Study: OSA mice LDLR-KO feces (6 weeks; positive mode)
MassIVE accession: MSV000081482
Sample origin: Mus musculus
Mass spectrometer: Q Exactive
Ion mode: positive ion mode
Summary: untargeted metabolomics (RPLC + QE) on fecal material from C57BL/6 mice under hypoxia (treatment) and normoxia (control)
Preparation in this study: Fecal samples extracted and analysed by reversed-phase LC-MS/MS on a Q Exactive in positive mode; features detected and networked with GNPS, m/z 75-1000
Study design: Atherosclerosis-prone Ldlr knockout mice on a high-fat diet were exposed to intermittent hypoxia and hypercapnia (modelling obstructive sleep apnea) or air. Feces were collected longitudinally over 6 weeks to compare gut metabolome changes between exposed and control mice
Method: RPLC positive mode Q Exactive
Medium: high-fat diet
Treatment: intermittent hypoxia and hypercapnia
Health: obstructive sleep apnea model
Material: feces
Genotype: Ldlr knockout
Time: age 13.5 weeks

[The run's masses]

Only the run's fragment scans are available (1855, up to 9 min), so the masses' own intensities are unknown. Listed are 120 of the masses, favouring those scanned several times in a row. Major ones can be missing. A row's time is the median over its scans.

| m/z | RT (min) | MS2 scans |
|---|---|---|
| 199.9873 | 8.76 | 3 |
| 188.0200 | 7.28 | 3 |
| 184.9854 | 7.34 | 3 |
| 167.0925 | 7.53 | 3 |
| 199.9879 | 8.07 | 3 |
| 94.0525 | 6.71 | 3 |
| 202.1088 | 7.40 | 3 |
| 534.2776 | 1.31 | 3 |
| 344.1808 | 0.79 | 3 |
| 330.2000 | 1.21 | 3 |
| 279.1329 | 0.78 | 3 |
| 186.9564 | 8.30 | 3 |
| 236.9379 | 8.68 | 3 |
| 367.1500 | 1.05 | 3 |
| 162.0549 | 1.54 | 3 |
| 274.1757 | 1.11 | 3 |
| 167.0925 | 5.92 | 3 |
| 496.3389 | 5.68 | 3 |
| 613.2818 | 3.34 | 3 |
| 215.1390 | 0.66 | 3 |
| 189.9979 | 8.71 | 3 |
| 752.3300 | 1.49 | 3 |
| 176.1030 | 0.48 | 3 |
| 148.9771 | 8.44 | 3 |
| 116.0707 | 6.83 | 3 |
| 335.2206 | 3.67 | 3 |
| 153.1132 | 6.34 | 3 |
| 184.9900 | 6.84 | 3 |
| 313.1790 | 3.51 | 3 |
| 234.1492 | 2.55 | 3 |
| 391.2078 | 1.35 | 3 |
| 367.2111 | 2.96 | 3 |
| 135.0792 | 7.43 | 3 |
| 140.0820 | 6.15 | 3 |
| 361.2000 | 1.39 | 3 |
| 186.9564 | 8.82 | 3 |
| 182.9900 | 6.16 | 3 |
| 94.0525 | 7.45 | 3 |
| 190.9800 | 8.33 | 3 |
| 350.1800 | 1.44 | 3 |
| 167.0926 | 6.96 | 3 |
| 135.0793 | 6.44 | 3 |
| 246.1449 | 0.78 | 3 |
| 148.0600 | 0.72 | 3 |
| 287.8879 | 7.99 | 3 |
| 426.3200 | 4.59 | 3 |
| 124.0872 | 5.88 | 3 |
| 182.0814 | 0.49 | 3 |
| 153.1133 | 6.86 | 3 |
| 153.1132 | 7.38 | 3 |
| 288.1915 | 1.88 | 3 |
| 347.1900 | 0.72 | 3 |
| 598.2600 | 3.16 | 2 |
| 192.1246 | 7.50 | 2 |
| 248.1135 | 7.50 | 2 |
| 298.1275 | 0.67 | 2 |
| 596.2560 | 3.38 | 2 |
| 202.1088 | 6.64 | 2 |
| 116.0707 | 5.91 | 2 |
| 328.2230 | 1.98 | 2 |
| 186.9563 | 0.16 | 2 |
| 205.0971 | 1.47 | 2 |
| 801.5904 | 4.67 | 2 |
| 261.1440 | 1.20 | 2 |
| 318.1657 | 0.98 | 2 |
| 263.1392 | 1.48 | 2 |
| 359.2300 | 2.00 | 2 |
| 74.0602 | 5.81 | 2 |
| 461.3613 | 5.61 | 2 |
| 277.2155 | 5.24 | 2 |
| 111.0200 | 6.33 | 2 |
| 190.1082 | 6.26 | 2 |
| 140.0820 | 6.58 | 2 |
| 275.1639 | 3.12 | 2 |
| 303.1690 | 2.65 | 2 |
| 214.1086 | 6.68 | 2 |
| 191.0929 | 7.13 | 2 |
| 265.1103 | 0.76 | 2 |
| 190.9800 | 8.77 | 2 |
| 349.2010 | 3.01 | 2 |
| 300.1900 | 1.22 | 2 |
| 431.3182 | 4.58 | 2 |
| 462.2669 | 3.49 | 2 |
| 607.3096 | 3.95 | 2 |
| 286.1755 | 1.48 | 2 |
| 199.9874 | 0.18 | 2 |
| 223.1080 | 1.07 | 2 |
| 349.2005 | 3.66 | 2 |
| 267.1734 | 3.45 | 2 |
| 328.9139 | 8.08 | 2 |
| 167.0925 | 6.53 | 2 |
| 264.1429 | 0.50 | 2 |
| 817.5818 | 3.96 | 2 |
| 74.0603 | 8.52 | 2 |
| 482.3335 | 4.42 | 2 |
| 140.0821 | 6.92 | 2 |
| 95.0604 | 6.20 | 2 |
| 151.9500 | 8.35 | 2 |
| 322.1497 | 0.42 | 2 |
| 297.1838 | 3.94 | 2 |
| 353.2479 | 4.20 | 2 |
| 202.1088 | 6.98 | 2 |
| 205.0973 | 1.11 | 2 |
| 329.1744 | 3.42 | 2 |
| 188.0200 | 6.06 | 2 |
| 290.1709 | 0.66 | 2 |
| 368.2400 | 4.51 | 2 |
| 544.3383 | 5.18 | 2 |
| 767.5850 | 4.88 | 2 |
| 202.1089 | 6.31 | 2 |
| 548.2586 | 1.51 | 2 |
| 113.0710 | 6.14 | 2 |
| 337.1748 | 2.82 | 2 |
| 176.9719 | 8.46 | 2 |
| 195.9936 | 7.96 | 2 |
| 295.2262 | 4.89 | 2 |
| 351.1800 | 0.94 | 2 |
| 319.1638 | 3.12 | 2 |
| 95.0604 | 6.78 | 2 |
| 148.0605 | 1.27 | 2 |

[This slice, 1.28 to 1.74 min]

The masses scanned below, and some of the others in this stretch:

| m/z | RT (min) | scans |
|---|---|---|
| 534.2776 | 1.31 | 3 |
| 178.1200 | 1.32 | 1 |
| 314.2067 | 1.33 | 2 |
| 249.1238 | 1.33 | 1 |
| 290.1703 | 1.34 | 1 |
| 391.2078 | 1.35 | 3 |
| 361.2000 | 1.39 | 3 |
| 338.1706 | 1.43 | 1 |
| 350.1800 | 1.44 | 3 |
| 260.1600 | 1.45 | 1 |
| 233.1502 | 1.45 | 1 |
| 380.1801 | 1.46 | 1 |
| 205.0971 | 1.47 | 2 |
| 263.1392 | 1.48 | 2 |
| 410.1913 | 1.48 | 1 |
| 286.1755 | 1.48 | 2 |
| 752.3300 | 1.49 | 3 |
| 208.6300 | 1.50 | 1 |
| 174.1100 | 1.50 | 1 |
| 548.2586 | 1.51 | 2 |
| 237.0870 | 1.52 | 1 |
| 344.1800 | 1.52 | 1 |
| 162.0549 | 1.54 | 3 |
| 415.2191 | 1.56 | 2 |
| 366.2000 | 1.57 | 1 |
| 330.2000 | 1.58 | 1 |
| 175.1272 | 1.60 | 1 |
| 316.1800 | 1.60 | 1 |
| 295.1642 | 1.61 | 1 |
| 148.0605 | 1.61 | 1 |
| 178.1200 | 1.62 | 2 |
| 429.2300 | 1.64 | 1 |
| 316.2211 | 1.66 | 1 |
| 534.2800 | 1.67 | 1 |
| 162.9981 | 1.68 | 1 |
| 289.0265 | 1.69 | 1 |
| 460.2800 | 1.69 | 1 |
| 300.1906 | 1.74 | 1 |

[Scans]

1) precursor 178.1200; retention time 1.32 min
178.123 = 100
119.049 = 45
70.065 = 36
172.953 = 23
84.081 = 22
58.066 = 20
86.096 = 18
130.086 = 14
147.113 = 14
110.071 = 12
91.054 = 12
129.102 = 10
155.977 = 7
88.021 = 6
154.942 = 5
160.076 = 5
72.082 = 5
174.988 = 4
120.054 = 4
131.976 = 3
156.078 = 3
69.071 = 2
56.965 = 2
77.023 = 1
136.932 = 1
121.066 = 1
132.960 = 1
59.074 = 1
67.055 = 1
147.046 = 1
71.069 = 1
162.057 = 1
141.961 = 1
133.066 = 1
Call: Ion C11H16NO+, likely [M+H]+ of C11H15NO; structure open.
Peaks:
  m/z 58.066 C3H8N+ loss of C8H8O
  m/z 70.065 C4H8N+ loss of C7H8O
  m/z 72.082 C4H10N+ loss of C7H6O
  m/z 84.081 C5H10N+ loss of C6H6O
  m/z 86.096 C5H12N+ loss of C6H4O
  m/z 91.054 C7H7+ loss of C4H9NO
  m/z 119.049 C8H7O+ loss of C3H9N
  m/z 178.123 precursor

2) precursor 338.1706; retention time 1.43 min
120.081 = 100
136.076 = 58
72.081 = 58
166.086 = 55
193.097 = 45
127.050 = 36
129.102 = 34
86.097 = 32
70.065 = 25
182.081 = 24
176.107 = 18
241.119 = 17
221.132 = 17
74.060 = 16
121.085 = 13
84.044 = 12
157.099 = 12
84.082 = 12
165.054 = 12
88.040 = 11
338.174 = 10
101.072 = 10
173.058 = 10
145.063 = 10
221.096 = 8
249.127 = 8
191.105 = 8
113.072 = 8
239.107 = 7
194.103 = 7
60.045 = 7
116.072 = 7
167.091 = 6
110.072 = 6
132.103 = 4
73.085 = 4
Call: Tentatively Val-Gly-Tyr, CC(C)C(N)C(=O)NCC(=O)NC(Cc1ccc(O)cc1)C(=O)O or a related isomer (C16H23N3O5, [M+H]+).
Candidates for C16H23N3O5 [M+H]+, with the chance of each:
  Val-Gly-Tyr, CC(C)C(N)C(=O)NCC(=O)NC(Cc1ccc(O)cc1)C(=O)O: 0.34
  Gly-Val-Tyr, CC(C)C(NC(=O)CN)C(=O)NC(Cc1ccc(O)cc1)C(=O)O: 0.08
  not listed: 0.58
Peaks:
  m/z 60.045 C2H6NO+
  m/z 70.065 C4H8N+
  m/z 72.081 C4H10N+
  m/z 74.060 C3H8NO+
  m/z 84.044 C4H6NO+
  m/z 84.082 C5H10N+
  m/z 86.097 C5H12N+
  m/z 88.040 C3H6NO2+
  m/z 110.072 C5H8N3+
  m/z 116.072 C5H10NO2+
  m/z 120.081 C8H10N+
  m/z 127.050 C5H7N2O2+
  m/z 129.102 C6H13N2O+
  m/z 136.076 C8H10NO+
  m/z 165.054 C9H9O3+ loss of C7H15N3O2
  m/z 166.086 C9H12NO2+ loss of C7H12N2O3
  m/z 173.058 C9H7N3O+•
  m/z 176.107 C11H14NO+ loss of C5H10N2O4
  m/z 182.081 C9H12NO3+ loss of C7H12N2O2
  m/z 193.097 C10H13N2O2+ loss of C6H11NO3
  m/z 241.119 C11H17N2O4+ loss of C5H7NO
  m/z 338.174 precursor

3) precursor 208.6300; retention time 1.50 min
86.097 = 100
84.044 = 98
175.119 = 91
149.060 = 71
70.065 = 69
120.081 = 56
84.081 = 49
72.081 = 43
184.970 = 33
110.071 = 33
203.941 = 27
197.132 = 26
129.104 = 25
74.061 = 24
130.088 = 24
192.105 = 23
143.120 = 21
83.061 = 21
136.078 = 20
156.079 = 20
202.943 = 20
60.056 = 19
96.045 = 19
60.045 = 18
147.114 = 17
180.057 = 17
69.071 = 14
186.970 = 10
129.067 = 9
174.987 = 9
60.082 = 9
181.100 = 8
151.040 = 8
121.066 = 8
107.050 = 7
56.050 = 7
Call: Formula: undetermined. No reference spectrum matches.

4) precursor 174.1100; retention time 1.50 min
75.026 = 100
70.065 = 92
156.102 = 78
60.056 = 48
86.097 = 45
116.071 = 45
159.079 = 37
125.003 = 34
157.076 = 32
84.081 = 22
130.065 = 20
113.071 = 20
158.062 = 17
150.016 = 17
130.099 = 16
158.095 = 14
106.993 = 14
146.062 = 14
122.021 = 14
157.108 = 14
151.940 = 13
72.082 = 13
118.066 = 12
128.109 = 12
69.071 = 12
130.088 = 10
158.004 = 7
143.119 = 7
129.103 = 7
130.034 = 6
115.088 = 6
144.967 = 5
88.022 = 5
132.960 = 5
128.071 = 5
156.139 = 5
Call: Small ions: 128.071 C6H10NO2+, 116.071 C5H10NO2+, 113.071 C5H9N2O+. Formula: undetermined. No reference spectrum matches.

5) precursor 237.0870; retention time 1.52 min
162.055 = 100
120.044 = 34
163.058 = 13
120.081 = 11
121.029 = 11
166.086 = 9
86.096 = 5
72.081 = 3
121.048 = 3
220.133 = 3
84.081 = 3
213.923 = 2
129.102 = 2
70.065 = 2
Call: Likely 2-[(4-acetamidobenzoyl)amino]acetic acid, CC(=O)Nc1ccc(C(=O)NCC(=O)O)cc1 (C11H12N2O4, [M+H]+). Class: Benzene and substituted derivatives.
Candidates for C11H12N2O4 [M+H]+, with the chance of each:
  2-[(4-acetamidobenzoyl)amino]acetic acid, CC(=O)Nc1ccc(C(=O)NCC(=O)O)cc1: 0.73
  not listed: 0.27
Peaks:
  m/z 120.044 C7H6NO+ loss of C4H7NO3
  m/z 120.081 C8H10N+ loss of C3H3NO4
  m/z 121.029 C7H5O2+ loss of C4H8N2O2
  m/z 162.055 C9H8NO2+ (piece *C(=O)c1ccc(NC(C)=O)cc1)
  m/z 166.086 C9H12NO2+ loss of C2HNO2

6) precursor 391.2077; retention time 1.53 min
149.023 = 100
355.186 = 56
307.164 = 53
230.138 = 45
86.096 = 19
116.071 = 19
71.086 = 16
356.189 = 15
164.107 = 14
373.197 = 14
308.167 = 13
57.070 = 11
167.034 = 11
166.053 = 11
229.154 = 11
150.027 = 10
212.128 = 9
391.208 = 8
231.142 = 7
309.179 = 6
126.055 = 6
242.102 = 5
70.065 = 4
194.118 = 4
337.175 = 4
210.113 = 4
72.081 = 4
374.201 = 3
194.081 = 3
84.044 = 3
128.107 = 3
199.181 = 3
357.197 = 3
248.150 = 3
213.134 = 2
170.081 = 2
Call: Ion C17H31N2O8+, likely [M+H]+ of C17H30N2O8; structure open. This scan alone may not settle the call.
Peaks:
  m/z 57.070 C4H9+
  m/z 70.065 C4H8N+
  m/z 71.086 C5H11+
  m/z 86.096 C5H12N+
  m/z 116.071 C5H10NO2+
  m/z 126.055 C6H8NO2+
  m/z 149.023 C8H5O3+
  m/z 164.107 C10H14NO+
  m/z 166.053 C11H6N2+•
  m/z 167.034 C8H7O4+
  m/z 194.118 C11H16NO2+ loss of C6H15NO6
  m/z 212.128 C11H18NO3+ loss of C6H13NO5
  m/z 229.154 C11H21N2O3+ loss of C6H10O5
  m/z 230.138 C11H20NO4+ loss of C6H11NO4
  m/z 242.102 C11H16NO5+ loss of C6H15NO3
  m/z 307.164 C16H23N2O4+
  m/z 309.179 C16H25N2O4+
  m/z 337.175 C17H25N2O5+ loss of 3 H2O
  m/z 355.186 C17H27N2O6+ loss of 2 H2O
  m/z 373.197 C17H29N2O7+ loss of H2O
  m/z 391.208 precursor

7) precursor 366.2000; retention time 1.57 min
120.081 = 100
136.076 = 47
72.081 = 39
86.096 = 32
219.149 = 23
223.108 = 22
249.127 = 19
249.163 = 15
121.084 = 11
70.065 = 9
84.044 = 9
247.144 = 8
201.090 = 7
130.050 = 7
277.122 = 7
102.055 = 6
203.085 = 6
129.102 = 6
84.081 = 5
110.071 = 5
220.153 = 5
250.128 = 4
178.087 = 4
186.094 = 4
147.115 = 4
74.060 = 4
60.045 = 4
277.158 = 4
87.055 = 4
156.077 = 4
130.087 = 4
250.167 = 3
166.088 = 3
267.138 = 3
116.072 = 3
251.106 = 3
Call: Tentatively Val-Phe-Thr, CC(C)C(N)C(=O)NC(Cc1ccccc1)C(=O)NC(C(=O)O)C(C)O or a related isomer (C18H27N3O5, [M+H]+).
Peaks:
  m/z 70.065 C4H8N+
  m/z 72.081 C4H10N+
  m/z 84.044 C4H6NO+
  m/z 84.081 C5H10N+
  m/z 86.096 C5H12N+
  m/z 102.055 C4H8NO2+
  m/z 110.071 C5H8N3+
  m/z 120.081 C8H10N+
  m/z 129.102 C6H13N2O+
  m/z 130.050 C5H8NO3+
  m/z 136.076 C8H10NO+
  m/z 178.087 C10H12NO2+ loss of C8H16N2O3
  m/z 201.090 C13H13O2+ loss of C5H15N3O3
  m/z 203.085 C16H11+
  m/z 219.149 C13H19N2O+ loss of C5H9NO4
  m/z 223.108 C11H15N2O3+ loss of C7H13NO2
  m/z 247.144 C14H19N2O2+ loss of C4H9NO3
  m/z 249.127 C16H15N3+•

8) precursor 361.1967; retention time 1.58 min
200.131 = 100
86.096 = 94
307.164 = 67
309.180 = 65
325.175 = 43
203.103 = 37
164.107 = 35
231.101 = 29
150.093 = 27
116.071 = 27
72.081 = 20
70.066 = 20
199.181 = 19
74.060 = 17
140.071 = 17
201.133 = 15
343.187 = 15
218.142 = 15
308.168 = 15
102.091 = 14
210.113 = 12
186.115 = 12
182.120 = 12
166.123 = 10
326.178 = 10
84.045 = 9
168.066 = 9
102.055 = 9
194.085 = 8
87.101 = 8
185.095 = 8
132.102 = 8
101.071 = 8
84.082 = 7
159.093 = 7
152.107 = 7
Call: Ion C16H29N2O7+, likely [M+H]+ of C16H28N2O7; structure open.
Peaks:
  m/z 70.066 C4H8N+
  m/z 72.081 C4H10N+
  m/z 74.060 C3H8NO+
  m/z 84.045 C4H6NO+
  m/z 84.082 C5H10N+
  m/z 86.096 C5H12N+
  m/z 101.071 C4H9N2O+
  m/z 102.055 C4H8NO2+
  m/z 102.091 C5H12NO+
  m/z 116.071 C5H10NO2+
  m/z 132.102 C6H14NO2+
  m/z 140.071 C7H10NO2+
  m/z 152.107 C9H14NO+
  m/z 164.107 C10H14NO+ loss of C6H15NO6
  m/z 166.123 C10H16NO+ loss of C6H13NO6
  m/z 168.066 C8H10NO3+ loss of C8H19NO4
  m/z 185.095 C13H13O+
  m/z 186.115 C12H14N2+•
  m/z 199.181 C11H23N2O+ loss of C5H6O6
  m/z 200.131 C13H16N2+•
  m/z 203.103 C8H15N2O4+ loss of C8H14O3
  m/z 210.113 C11H16NO3+ loss of C5H13NO4
  m/z 218.142 C13H18N2O+•
  m/z 231.101 C14H15O3+
  m/z 307.164 C16H23N2O4+ loss of 3 H2O
  m/z 325.175 C16H25N2O5+ loss of 2 H2O
  m/z 343.187 C16H27N2O6+ loss of H2O

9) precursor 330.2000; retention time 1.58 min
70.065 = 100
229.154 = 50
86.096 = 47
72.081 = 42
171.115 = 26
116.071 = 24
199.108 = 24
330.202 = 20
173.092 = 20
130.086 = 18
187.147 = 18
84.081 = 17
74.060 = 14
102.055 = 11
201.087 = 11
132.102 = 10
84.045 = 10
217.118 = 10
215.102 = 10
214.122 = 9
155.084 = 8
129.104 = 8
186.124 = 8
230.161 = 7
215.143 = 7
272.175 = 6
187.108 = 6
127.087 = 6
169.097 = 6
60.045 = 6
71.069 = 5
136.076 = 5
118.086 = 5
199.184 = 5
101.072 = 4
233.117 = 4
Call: Ion C15H28N3O5+, likely [M+H]+ of C15H27N3O5; structure open.
Peaks:
  m/z 60.045 C2H6NO+
  m/z 70.065 C4H8N+
  m/z 72.081 C4H10N+
  m/z 74.060 C3H8NO+
  m/z 84.045 C4H6NO+
  m/z 84.081 C5H10N+
  m/z 86.096 C5H12N+
  m/z 102.055 C4H8NO2+
  m/z 116.071 C5H10NO2+
  m/z 118.086 C5H12NO2+
  m/z 127.087 C6H11N2O+
  m/z 130.086 C6H12NO2+
  m/z 132.102 C6H14NO2+ loss of C9H14N2O3
  m/z 136.076 C8H10NO+ loss of C7H18N2O4
  m/z 169.097 C8H13N2O2+ loss of C7H15NO3
  m/z 173.092 C7H13N2O3+ loss of C8H15NO2
  m/z 186.124 C8H16N3O2+ loss of C7H12O3
  m/z 187.108 C8H15N2O3+ loss of C7H13NO2
  m/z 187.147 C14H19+
  m/z 199.108 C9H15N2O3+ loss of C6H13NO2
  m/z 201.087 C8H13N2O4+ loss of C7H15NO
  m/z 214.122 C14H16NO+
  m/z 215.102 C9H15N2O4+ loss of C6H13NO
  m/z 217.118 C9H17N2O4+ loss of C6H11NO
  m/z 229.154 C11H21N2O3+ loss of C4H7NO2
  m/z 330.202 precursor

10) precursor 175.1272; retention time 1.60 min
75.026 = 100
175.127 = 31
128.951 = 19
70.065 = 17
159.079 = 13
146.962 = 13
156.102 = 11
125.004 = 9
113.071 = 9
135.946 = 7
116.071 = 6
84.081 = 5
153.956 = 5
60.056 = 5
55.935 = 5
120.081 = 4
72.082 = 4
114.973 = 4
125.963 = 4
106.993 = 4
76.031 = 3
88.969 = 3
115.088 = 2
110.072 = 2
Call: Ion formula probably C8H19N2S+.
Peaks:
  m/z 70.065 C4H8N+ loss of C4H11NS
  m/z 72.082 C4H10N+ loss of C4H9NS
  m/z 75.026 C3H7S+ loss of C5H12N2
  m/z 84.081 C5H10N+ loss of C3H9NS
  m/z 175.127 precursor

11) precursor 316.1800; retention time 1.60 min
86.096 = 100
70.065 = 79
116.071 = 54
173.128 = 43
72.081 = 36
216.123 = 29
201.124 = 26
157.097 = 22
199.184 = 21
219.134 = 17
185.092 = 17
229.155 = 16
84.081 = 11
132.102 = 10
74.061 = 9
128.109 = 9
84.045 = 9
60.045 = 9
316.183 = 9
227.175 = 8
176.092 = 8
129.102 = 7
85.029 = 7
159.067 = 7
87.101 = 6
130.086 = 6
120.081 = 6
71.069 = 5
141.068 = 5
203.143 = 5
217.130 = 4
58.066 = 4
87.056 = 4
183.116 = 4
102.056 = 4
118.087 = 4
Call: Small ions: 120.081 C8H10N+, 116.071 C5H10NO2+, 86.096 C5H12N+, 85.029 C4H5O2+, 84.081 C5H10N+, 84.045 C4H6NO+, 74.061 C3H8NO+, 72.081 C4H10N+, 70.065 C4H8N+, 60.045 C2H6NO+. Formula: undetermined. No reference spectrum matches.

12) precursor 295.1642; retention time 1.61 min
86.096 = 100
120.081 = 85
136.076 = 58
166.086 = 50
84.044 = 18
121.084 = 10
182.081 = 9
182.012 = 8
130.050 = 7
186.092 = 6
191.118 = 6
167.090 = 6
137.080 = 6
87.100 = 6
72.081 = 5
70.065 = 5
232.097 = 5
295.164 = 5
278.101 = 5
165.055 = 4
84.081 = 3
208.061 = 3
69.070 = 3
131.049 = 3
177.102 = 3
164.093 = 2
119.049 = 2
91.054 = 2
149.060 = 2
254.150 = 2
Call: Likely H-Tyr-Leu-OH, CC(C)CC(NC(=O)C(N)Cc1ccc(O)cc1)C(=O)O or a close isomer (C15H22N2O4, [M+H]+). Class: Carboxylic acids and derivatives.
Peaks:
  m/z 70.065 C4H8N+
  m/z 72.081 C4H10N+
  m/z 84.044 C4H6NO+
  m/z 86.096 C5H12N+
  m/z 120.081 C8H10N+ loss of C7H13NO4
  m/z 130.050 C5H8NO3+ loss of C10H15NO
  m/z 136.076 C8H10NO+ loss of C7H13NO3
  m/z 166.086 C9H12NO2+ loss of C6H11NO2
  m/z 182.081 C9H12NO3+ loss of C6H11NO
  m/z 186.092 C12H12NO+
  m/z 191.118 C11H15N2O+ loss of C4H8O3
  m/z 232.097 C13H14NO3+
  m/z 295.164 precursor

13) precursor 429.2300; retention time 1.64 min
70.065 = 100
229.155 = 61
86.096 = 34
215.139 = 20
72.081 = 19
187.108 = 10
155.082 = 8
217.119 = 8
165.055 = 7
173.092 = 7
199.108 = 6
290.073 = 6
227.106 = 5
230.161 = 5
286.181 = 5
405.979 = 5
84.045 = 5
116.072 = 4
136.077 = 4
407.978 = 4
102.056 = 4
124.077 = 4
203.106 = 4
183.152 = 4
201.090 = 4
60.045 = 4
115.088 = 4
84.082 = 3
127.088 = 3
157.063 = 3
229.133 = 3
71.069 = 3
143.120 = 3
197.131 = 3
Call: Small ions: 86.096 C5H12N+, 72.081 C4H10N+, 70.065 C4H8N+. Formula: undetermined. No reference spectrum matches.

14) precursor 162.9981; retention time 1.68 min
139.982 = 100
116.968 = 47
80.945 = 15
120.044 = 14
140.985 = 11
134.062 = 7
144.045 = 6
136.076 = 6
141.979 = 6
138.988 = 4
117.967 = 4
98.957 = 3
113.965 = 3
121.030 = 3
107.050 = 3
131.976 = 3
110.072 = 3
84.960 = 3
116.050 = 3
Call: Reads as inorganic or metal-containing ion.

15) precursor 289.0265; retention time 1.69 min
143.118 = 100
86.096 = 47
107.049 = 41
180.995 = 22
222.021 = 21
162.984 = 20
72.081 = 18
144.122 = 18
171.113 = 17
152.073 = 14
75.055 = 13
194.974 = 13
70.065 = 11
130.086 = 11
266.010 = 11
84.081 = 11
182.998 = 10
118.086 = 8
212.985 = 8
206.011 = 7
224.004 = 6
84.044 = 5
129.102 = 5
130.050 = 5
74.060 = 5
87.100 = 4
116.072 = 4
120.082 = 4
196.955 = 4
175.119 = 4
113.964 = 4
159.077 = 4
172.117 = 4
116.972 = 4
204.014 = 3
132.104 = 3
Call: Small ions: 86.096 C5H12N+, 84.081 C5H10N+, 84.044 C4H6NO+, 75.055 C2H7N2O+, 72.081 C4H10N+, 70.065 C4H8N+. Formula: undetermined. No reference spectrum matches.

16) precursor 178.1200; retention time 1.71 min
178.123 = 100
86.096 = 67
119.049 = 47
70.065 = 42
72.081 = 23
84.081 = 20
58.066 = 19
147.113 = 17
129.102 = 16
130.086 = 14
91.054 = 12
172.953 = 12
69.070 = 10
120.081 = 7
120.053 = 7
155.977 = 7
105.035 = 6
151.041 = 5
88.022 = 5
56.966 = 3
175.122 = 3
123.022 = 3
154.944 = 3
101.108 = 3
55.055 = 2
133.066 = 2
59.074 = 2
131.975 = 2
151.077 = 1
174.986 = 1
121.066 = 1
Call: Ion C11H16NO+, likely [M+H]+ of C11H15NO; structure open.
Peaks:
  m/z 58.066 C3H8N+ loss of C8H8O
  m/z 69.070 C5H9+ loss of C6H7NO
  m/z 70.065 C4H8N+ loss of C7H8O
  m/z 72.081 C4H10N+ loss of C7H6O
  m/z 84.081 C5H10N+ loss of C6H6O
  m/z 86.096 C5H12N+ loss of C6H4O
  m/z 91.054 C7H7+ loss of C4H9NO
  m/z 119.049 C8H7O+ loss of C3H9N
  m/z 120.081 C8H10N+ loss of C3H6O
  m/z 178.123 precursor

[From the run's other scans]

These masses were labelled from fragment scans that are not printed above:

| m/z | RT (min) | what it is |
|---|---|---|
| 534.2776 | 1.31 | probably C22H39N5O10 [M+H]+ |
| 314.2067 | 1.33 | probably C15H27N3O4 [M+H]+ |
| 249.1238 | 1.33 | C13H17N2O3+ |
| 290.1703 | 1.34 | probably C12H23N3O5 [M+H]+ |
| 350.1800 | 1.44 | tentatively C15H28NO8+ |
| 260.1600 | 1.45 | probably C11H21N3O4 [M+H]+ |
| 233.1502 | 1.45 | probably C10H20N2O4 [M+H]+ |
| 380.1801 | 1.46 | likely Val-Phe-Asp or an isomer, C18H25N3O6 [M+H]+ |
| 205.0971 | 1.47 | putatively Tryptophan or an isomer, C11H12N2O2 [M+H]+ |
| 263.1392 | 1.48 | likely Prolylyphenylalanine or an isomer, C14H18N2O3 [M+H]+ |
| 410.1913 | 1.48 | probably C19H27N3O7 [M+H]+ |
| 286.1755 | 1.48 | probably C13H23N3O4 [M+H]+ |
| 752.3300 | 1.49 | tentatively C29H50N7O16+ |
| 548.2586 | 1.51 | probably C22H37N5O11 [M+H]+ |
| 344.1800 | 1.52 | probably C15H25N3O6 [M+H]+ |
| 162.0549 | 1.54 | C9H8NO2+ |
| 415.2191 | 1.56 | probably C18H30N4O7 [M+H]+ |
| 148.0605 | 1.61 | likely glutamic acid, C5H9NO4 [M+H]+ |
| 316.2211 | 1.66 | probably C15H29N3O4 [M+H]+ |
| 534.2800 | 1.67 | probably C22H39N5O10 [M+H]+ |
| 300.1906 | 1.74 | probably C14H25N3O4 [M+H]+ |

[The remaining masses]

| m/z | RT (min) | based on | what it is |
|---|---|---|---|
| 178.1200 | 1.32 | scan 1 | probably C11H15NO [M+H]+ |
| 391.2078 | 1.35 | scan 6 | probably C17H30N2O8 [M+H]+ |
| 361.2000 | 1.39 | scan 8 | probably C16H28N2O7 [M+H]+ |
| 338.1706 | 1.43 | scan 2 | tentatively Val-Gly-Tyr or an isomer, C16H23N3O5 [M+H]+ |
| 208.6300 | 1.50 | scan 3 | unlabelled |
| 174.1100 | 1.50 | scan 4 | unlabelled |
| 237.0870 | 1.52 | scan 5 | likely 2-[(4-acetamidobenzoyl)amino]acetic acid, C11H12N2O4 [M+H]+ |
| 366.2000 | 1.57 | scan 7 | tentatively Val-Phe-Thr or an isomer, C18H27N3O5 [M+H]+ |
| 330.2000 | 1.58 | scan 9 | probably C15H27N3O5 [M+H]+ |
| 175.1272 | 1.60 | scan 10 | tentatively C8H19N2S+ |
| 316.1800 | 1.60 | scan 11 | unlabelled |
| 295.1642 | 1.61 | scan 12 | likely H-Tyr-Leu-OH or an isomer, C15H22N2O4 [M+H]+ |
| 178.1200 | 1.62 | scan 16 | probably C11H15NO [M+H]+ |
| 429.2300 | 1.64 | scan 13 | unlabelled |
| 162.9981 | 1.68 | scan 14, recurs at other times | probably an inorganic or metal-containing ion (perhaps background, or a peak's tail) |
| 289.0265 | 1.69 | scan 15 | unlabelled |
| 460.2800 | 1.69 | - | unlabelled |